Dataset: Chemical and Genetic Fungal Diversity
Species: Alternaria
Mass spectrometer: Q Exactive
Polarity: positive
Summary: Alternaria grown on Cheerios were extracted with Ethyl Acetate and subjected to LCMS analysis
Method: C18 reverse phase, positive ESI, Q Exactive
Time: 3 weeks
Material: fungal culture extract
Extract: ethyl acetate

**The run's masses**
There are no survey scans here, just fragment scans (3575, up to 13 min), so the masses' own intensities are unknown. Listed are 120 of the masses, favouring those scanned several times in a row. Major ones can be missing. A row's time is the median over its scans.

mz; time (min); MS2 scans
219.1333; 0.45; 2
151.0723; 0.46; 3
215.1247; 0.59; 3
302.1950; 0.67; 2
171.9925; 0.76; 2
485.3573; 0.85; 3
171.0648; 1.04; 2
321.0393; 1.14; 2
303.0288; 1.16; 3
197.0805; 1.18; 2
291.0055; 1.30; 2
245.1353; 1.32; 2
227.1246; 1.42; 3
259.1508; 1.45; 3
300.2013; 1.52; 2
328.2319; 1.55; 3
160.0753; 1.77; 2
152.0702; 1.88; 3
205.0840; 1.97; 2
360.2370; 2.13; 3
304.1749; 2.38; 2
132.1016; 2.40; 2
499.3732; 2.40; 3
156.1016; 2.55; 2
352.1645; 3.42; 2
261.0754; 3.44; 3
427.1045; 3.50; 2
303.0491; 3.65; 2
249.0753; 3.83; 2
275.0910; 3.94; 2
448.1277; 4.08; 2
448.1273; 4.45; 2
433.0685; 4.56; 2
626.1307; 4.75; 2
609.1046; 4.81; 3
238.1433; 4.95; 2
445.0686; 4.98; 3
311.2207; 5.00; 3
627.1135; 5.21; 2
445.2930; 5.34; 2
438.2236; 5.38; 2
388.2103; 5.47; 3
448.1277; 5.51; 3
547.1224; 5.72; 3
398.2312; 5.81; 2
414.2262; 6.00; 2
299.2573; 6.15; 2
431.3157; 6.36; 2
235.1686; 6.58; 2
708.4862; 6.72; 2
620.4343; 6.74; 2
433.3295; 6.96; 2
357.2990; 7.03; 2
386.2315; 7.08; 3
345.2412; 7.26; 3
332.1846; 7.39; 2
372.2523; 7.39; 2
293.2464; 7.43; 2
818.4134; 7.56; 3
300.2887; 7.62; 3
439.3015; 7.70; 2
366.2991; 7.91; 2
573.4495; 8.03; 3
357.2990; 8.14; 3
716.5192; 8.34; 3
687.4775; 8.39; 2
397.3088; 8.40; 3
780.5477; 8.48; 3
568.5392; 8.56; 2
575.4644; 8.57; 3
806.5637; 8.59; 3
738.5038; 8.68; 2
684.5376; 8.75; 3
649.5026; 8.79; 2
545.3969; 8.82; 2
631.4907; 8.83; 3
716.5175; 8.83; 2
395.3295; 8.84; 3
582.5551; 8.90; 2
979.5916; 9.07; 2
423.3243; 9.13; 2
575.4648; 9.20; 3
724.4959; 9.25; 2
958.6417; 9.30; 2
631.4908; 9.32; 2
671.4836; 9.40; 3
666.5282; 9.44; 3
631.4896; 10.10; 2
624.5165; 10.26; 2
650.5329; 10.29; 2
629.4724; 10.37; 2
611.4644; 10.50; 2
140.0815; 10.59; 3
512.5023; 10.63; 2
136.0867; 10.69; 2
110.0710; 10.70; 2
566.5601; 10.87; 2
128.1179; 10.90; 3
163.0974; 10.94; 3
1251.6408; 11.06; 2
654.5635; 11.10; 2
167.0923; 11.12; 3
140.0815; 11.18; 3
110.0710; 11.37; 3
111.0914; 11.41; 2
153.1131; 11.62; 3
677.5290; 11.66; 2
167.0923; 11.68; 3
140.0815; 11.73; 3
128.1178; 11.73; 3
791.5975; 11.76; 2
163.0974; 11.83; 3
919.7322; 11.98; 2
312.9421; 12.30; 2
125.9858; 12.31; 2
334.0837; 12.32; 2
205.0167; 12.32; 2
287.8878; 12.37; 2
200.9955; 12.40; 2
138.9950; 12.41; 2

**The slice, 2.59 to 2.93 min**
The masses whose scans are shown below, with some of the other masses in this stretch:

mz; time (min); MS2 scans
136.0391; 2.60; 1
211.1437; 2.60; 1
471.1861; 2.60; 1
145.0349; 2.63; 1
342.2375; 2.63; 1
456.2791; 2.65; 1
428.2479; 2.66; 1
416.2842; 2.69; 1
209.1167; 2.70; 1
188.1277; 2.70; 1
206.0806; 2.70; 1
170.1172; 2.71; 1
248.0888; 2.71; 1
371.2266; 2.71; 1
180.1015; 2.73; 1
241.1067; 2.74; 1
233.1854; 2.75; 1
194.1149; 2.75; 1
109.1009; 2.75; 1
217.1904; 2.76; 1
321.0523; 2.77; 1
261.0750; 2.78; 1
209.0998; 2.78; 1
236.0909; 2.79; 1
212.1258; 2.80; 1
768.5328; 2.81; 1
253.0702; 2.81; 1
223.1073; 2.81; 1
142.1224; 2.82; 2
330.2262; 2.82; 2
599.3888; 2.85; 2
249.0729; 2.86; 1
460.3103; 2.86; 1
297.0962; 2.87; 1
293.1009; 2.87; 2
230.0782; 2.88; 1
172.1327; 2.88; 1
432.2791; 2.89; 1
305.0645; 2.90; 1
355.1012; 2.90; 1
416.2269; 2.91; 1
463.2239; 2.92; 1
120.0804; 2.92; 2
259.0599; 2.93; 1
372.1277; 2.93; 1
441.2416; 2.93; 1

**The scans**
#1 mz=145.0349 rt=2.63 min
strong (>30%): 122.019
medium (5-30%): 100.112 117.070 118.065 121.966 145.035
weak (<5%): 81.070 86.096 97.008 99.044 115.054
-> Not annotated.

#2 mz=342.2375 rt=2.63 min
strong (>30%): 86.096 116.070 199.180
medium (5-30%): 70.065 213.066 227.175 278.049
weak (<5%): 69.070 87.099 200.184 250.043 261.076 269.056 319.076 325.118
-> [M+H]+ of C17H31N3O4; a weak lead is Ile-Ile-Pro, CCC(C)C(N)C(=O)NC(C(=O)N1CCCC1C(=O)O)C(C)CC or something close to it. (p = 0.52). Class: Carboxylic acids and derivatives.
Chance of each structure for C17H31N3O4 [M+H]+: 0.25 Ile-Ile-Pro, CCC(C)C(N)C(=O)NC(C(=O)N1CCCC1C(=O)O)C(C)CC | 0.08 Ile-Leu-Pro, CCC(C)C(N)C(=O)NC(CC(C)C)C(=O)N1CCCC1C(=O)O | 0.05 Leu-Ile-Pro, CCC(C)C(NC(=O)C(N)CC(C)C)C(=O)N1CCCC1C(=O)O | 0.05 Leu-Leu-Pro, CC(C)CC(N)C(=O)NC(CC(C)C)C(=O)N1CCCC1C(=O)O | 0.57 other
Annotated peaks: 227.175 = C12H23N2O2+ (loss of C5H9NO2) | 199.180 = C11H23N2O+ (loss of C6H9NO3) | 116.070 = C5H10NO2+ | 86.096 = C5H12N+ | 70.065 = C4H8N+

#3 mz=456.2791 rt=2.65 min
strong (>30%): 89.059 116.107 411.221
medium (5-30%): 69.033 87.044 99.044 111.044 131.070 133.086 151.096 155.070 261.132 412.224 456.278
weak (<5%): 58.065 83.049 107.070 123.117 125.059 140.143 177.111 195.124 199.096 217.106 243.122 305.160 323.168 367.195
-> Ranked ion formulas (unconfirmed): C20H42NO10+ 0.73. Assuming C20H42NO10+: assigned product ions: 411.221 C18H35O10+, 367.195 C16H31O9+, 323.168 C14H27O8+, 199.096 C10H15O4+, 155.070 C8H11O3+, 151.096 C6H15O4+, 133.086 C6H13O3+, 131.070 C6H11O3+, 111.044 C6H7O2+, 99.044 C5H7O2+, 89.059 C4H9O2+, 87.044 C4H7O2+, 83.049 C5H7O+, 69.033 C4H5O+. Neutral losses: C2H7N to 411.221.

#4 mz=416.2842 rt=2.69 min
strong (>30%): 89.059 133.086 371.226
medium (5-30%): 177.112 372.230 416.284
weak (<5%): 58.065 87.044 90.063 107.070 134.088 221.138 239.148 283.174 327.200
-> Likely formula C18H38O9 ([M+NH4]+, ion C18H42NO9+). (p = 0.84). Class: Organooxygen compounds.
Chance of each structure for C18H38O9 [M+NH4]+: 0.41 3,6,9,12,15,18,21,24-octaoxahexacosan-1-ol, CCOCCOCCOCCOCCOCCOCCOCCOCCO | 0.59 other
Annotated peaks: 416.284 = precursor | 371.226 = C16H35O9+ (loss of C2H7N) | 221.138 = C10H21O5+ | 177.112 = C8H17O4+ | 133.086 = C6H13O3+ | 89.059 = C4H9O2+ | 87.044 = C4H7O2+

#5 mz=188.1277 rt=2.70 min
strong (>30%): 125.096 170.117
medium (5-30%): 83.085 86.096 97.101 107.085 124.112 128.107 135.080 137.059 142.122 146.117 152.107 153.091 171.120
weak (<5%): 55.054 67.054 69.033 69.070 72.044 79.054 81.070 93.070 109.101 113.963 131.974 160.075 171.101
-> Tentatively 9-amino-9-oxononanoic acid, NC(=O)CCCCCCCC(=O)O (C9H17NO3, [M+H]+). (p = 0.51). Class: Fatty Acyls.
Chance of each structure for C9H17NO3 [M+H]+: 0.51 9-amino-9-oxononanoic acid, NC(=O)CCCCCCCC(=O)O | 0.07 8-amino-7-oxononanoic acid, CC(N)C(=O)CCCCCC(=O)O | 0.05 8-amino-2-methyl-8-oxooctanoic acid, CC(CCCCCC(N)=O)C(=O)O | 0.37 other
Annotated peaks: 170.117 = C9H16NO2+ (loss of H2O) | 153.091 = C9H13O2+ (loss of H2O + NH3) | 152.107 = C9H14NO+ (loss of 2 H2O) | 146.117 = C7H16NO2+ (loss of C2H2O) | 142.122 = C8H16NO+ (loss of CH2O2) | 135.080 = C9H11O+ (loss of 2 H2O + NH3) | 128.107 = C7H14NO+ (loss of C2H4O2) | 125.096 = C8H13O+ (loss of CH5NO2) | 124.112 = C8H14N+ (loss of CH2O2 + H2O) | 107.085 = C8H11+ | 97.101 = C7H13+ (loss of C2H5NO3) | 86.096 = C5H12N+ (loss of C4H6O3) | 83.085 = C6H11+ (loss of C3H7NO3) | 79.054 = C6H7+ | 67.054 = C5H7+ (loss of C4H11NO3) | 55.054 = C4H7+ (loss of C5H11NO3)

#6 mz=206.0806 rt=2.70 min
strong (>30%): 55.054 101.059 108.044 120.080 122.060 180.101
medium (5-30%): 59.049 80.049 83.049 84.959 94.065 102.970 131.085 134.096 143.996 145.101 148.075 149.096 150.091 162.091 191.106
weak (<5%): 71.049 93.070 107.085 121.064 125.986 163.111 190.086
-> Likely formula C11H11NO3 ([M+H]+, ion C11H12NO3+). A better scan would help confirm this. (p = 0.76).
Annotated peaks: 162.091 = C10H12NO+ (loss of CO2) | 150.091 = C9H12NO+ (loss of C2O2) | 148.075 = C9H10NO+ (loss of C2H2O2) | 134.096 = C9H12N+ (loss of C2O3) | 131.085 = C10H11+ (loss of CHNO3) | 122.060 = C7H8NO+ (loss of C4H4O2) | 121.064 = C8H9O+ (loss of C3H3NO2) | 120.080 = C8H10N+ (loss of C3H2O3) | 108.044 = C6H6NO+ (loss of C5H6O2) | 107.085 = C8H11+ (loss of C3HNO3) | 101.059 = C5H9O2+ (loss of C6H3NO) | 94.065 = C6H8N+ (loss of C5H4O3) | 83.049 = C5H7O+ (loss of C6H5NO2) | 80.049 = C5H6N+ (loss of C6H6O3) | 71.049 = C4H7O+ (loss of C7H5NO2) | 59.049 = C3H7O+ (loss of C8H5NO2) | 55.054 = C4H7+ (loss of C7H5NO3)

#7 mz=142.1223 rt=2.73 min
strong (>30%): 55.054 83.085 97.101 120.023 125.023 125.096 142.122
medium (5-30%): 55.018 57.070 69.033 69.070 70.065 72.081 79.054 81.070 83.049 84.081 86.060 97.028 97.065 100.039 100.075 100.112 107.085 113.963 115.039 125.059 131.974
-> Likely formula C8H15NO ([M+H]+, ion C8H16NO+). (p = 0.72).
Annotated peaks: 142.122 = precursor | 125.096 = C8H13O+ (loss of NH3) | 107.085 = C8H11+ (loss of H2O + NH3) | 100.112 = C6H14N+ (loss of C2H2O) | 100.075 = C5H10NO+ (loss of C3H6) | 97.101 = C7H13+ (loss of CH3NO) | 97.065 = C6H9O+ (loss of C2H7N) | 86.060 = C4H8NO+ (loss of C4H8) | 84.081 = C5H10N+ (loss of C3H6O) | 83.085 = C6H11+ (loss of C2H5NO) | 83.049 = C5H7O+ (loss of C3H9N) | 81.070 = C6H9+ (loss of C2H7NO) | 79.054 = C6H7+ | 72.081 = C4H10N+ (loss of C4H6O) | 70.065 = C4H8N+ (loss of C4H8O) | 69.070 = C5H9+ (loss of C3H7NO) | 69.033 = C4H5O+ (loss of C4H11N) | 57.070 = C4H9+ (loss of C4H7NO) | 55.054 = C4H7+ (loss of C4H9NO) | 55.018 = C3H3O+ (loss of C5H13N)

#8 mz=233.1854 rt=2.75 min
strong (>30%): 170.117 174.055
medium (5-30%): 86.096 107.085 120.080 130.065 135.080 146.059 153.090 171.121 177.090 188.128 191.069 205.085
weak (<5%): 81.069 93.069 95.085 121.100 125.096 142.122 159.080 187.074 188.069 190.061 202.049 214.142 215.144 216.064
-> Composition C11H25N2O3+; not identified further. A better scan would help confirm this. (p = 0.95).
Chance of each structure for C11H21NO3 [M+NH4]+: 0.15 7-(butanoylamino)heptanoic acid, CCCC(=O)NCCCCCCC(=O)O | 0.85 other
Annotated peaks: 188.128 = C9H18NO3+ (loss of C2H7N) | 170.117 = C9H16NO2+ | 142.122 = C8H16NO+ (loss of C3H9NO2) | 125.096 = C8H13O+ | 120.080 = C8H10N+ | 107.085 = C8H11+ | 86.096 = C5H12N+ (loss of C6H13NO3)

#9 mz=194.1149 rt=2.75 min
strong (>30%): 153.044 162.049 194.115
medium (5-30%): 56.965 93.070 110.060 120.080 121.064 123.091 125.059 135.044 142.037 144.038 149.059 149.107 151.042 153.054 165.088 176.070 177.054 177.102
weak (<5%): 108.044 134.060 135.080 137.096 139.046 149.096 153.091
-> Small ions: 149.107 C9H13N2+, 123.091 C7H11N2+, 120.080 C8H10N+.

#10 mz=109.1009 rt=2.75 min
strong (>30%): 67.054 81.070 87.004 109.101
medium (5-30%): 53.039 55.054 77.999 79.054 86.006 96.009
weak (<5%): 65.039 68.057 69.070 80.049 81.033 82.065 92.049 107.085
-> Composition C8H13+; not identified further. (p = 1.00).
Annotated peaks: 109.101 = precursor | 81.070 = C6H9+ (loss of C2H4) | 79.054 = C6H7+ (loss of C2H6) | 67.054 = C5H7+ (loss of C3H6) | 55.054 = C4H7+ (loss of C4H6) | 53.039 = C4H5+ (loss of C4H8)

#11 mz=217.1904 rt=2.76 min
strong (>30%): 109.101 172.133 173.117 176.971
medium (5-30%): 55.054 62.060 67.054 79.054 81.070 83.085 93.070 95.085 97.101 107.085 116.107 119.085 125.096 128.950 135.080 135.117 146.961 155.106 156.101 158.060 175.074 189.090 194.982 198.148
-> Neutral losses: C2H7N to 172.133. Small ions: 172.133 C9H18NO2+, 116.107 C6H14NO+, 97.101 C7H13+, 83.085 C6H11+, 62.060 C2H8NO+, 55.054 C4H7+.

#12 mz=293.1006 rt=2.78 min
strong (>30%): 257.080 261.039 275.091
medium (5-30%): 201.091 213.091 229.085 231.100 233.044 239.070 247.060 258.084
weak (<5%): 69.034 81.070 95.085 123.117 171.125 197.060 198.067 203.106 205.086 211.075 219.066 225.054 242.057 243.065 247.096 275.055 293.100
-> [M+H]+ of C15H16O6; a weak lead is Altenuene, COc1cc(O)c2c(c1)C1=CC(O)C(O)CC1(C)OC2=O or something close to it. (p = 0.60).
Chance of each structure for C15H16O6 [M+H]+: 0.41 Altenuene, COc1cc(O)c2c(c1)C1=CC(O)C(O)CC1(C)OC2=O | 0.59 other
Annotated peaks: 293.100 = precursor | 275.091 = C15H15O5+ (loss of H2O) | 257.080 = C15H13O4+ (loss of 2 H2O) | 247.060 = C13H11O5+ (loss of C2H6O) | 239.070 = C15H11O3+ (loss of 3 H2O) | 233.044 = C12H9O5+ (loss of C3H8O) | 231.100 = C14H15O3+ (loss of CH2O3) | 229.085 = C14H13O3+ (loss of CH2O2 + H2O) | 213.091 = C14H13O2+ (loss of CH4O4) | 211.075 = C14H11O2+ | 201.091 = C13H13O2+ (loss of C2H4O4) | 81.070 = C6H9+

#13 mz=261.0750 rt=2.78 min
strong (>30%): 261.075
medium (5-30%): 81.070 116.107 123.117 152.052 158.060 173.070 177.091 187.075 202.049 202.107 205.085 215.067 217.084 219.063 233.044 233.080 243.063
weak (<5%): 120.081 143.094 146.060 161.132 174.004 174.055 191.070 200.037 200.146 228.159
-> Neutral losses: CO to 233.080, C2H4 to 233.044, C2H2O3 to 187.075. Small ions: 116.107 C6H14NO+, 81.070 C6H9+.

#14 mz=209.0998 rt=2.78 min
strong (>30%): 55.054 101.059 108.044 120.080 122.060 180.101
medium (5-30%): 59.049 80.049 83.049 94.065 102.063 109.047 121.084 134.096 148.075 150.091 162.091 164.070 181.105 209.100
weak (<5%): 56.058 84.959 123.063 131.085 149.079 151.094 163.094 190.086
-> Composition C11H14NO3+; not identified further. The selected precursor is its M+1 isotope peak. (p = 0.97)

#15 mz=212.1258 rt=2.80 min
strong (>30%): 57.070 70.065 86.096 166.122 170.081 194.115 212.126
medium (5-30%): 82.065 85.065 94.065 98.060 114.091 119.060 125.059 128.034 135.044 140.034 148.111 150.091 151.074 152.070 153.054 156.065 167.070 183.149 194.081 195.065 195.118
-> Neutral losses: H2O to 194.115. Small ions: 170.081 C8H12NO3+, 166.122 C10H16NO+, 156.065 C7H10NO3+, 153.054 C8H9O3+, 152.070 C8H10NO2+, 150.091 C9H12NO+, 148.111 C10H14N+, 140.034 C6H6NO3+, 125.059 C7H9O2+, 114.091 C6H12NO+, 86.096 C5H12N+, 85.065 C5H9O+, 70.065 C4H8N+, 57.070 C4H9+.

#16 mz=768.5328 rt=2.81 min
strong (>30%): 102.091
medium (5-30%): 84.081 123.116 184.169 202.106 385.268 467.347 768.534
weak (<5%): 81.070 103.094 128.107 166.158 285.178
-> Small ions: 123.116 C9H15+, 102.091 C5H12NO+, 84.081 C5H10N+.

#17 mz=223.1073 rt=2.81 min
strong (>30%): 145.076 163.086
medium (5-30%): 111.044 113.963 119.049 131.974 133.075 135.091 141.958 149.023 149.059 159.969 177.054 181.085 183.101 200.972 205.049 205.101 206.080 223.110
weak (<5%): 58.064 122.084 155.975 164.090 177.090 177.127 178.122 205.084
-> Likely formula C11H14N2O3 ([M+H]+, ion C11H15N2O3+). (p = 0.75).
Annotated peaks: 223.110 = precursor | 183.101 = C10H15O3+ (loss of CN2) | 181.085 = C10H13O3+ (loss of CH2N2) | 177.054 = C10H9O3+ (loss of CH6N2) | 163.086 = C9H11N2O+ (loss of C2H4O2) | 149.059 = C9H9O2+ (loss of C2H6N2O) | 149.023 = C8H5O3+ (loss of C3H10N2) | 145.076 = C9H9N2+ (loss of C2H6O3) | 135.091 = C8H11N2+ (loss of C3H4O3) | 133.075 = C8H9N2+ (loss of C3H6O3) | 119.049 = C8H7O+ (loss of C3H8N2O2) | 111.044 = C6H7O2+ (loss of C5H8N2O) | 58.064 = C3H8N+ (loss of C8H7NO3)

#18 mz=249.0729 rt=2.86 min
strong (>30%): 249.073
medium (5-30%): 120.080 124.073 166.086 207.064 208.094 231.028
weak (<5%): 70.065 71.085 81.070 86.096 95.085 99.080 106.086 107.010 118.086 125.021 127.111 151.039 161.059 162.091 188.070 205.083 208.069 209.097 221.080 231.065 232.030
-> Small ions: 106.086 C4H12NO2+, 99.080 C6H11O+, 95.085 C7H11+, 71.085 C5H11+.

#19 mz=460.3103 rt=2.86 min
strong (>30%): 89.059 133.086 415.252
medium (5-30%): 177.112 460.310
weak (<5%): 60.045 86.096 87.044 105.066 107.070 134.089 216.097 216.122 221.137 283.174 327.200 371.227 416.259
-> Tentatively PEG-10EO, CCOCCOCCOCCOCCOCCOCCOCCOCCOCCO (C20H42O10, [M+NH4]+). (p = 0.54).
Chance of each structure for C20H42O10 [M+NH4]+: 0.54 PEG-10EO, CCOCCOCCOCCOCCOCCOCCOCCOCCOCCO | 0.46 other
Annotated peaks: 460.310 = precursor | 415.252 = C18H39O10+ (loss of C2H7N) | 221.137 = C10H21O5+ | 177.112 = C8H17O4+ | 133.086 = C6H13O3+ | 89.059 = C4H9O2+ | 87.044 = C4H7O2+

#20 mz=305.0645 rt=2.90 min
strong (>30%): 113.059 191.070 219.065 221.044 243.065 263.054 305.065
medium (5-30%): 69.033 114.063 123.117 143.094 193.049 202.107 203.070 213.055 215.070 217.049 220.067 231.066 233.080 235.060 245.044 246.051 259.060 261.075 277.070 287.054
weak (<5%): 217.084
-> Composition C15H13O7+; not identified further. (p = 1.00).
Annotated peaks: 305.065 = precursor | 287.054 = C15H11O6+ (loss of H2O) | 277.070 = C14H13O6+ (loss of CO) | 263.054 = C13H11O6+ (loss of C2H2O) | 261.075 = C14H13O5+ (loss of CO2) | 259.060 = C14H11O5+ (loss of CH2O2) | 246.051 = C13H10O5+• | 245.044 = C13H9O5+ (loss of C2H4O2) | 243.065 = C14H11O4+ (loss of CH2O3) | 235.060 = C12H11O5+ (loss of C3H2O2) | 233.080 = C13H13O4+ (loss of C2O3) | 231.066 = C13H11O4+ (loss of C2H2O3) | 221.044 = C11H9O5+ (loss of C4H4O2) | 219.065 = C12H11O4+ (loss of C3H2O3) | 217.049 = C12H9O4+ (loss of C3H4O3) | 215.070 = C13H11O3+ (loss of C2H2O4) | 213.055 = C13H9O3+ (loss of C2H4O4) | 203.070 = C12H11O3+ (loss of C3H2O4) | 193.049 = C10H9O4+ (loss of C5H4O3) | 191.070 = C11H11O3+ (loss of C4H2O4) | 69.033 = C4H5O+

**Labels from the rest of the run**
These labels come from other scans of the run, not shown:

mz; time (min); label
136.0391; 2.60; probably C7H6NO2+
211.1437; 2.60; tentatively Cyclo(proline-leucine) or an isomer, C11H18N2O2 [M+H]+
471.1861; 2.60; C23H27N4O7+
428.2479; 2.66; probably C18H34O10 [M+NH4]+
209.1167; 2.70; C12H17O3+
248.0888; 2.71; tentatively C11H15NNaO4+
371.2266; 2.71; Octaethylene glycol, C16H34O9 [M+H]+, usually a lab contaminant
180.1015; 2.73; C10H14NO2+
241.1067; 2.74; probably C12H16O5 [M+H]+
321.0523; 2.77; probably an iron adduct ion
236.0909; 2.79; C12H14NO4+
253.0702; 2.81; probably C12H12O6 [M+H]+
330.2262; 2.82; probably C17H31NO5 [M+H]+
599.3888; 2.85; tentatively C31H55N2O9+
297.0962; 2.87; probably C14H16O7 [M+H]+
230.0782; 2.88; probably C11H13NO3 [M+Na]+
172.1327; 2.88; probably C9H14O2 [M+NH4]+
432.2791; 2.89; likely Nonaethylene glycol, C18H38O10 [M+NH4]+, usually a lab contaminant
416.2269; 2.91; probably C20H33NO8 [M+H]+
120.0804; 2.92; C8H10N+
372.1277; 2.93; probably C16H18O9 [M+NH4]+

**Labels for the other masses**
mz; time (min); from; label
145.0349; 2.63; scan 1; not assigned
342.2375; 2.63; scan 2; tentatively Ile-Ile-Pro or an isomer, C17H31N3O4 [M+H]+
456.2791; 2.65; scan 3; not assigned
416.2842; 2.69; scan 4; probably C18H38O9 [M+NH4]+
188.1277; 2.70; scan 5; tentatively 9-amino-9-oxononanoic acid, C9H17NO3 [M+H]+
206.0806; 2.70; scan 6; probably C11H11NO3 [M+H]+
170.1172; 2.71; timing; probably [M+H-H2O]+ of the molecule that gives 188.1277 (tentatively 9-amino-9-oxononanoic acid)
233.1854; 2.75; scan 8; probably C11H25N2O3+
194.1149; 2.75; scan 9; not assigned
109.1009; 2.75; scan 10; C8H13+
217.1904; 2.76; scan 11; not assigned
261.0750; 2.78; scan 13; not assigned
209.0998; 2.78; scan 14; perhaps an isotope peak of C11H14NO3+
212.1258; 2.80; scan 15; not assigned
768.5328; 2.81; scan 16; not assigned
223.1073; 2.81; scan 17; probably C11H14N2O3 [M+H]+
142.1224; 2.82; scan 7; probably C8H15NO [M+H]+
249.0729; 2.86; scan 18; not assigned
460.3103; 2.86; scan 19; tentatively PEG-10EO, C20H42O10 [M+NH4]+, usually a lab contaminant
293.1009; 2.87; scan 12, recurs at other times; tentatively Altenuene or an isomer, C15H16O6 [M+H]+ (perhaps background, or a peak's tail)
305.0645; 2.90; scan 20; C15H13O7+
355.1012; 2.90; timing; probably [M+H]+ of the molecule that gives 372.1277 (C16H18O9)
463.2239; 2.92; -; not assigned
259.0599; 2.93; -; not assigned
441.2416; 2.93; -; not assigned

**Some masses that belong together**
- At 2.70 min, 2 masses probably come from one molecule, tentatively 9-amino-9-oxononanoic acid (C9H17NO3): 188.1277 [M+H]+ and 170.1172 [M+H-H2O]+.
- At 2.93 min, 2 masses probably come from one molecule, C16H18O9: 372.1277 [M+NH4]+ and 355.1012 [M+H]+.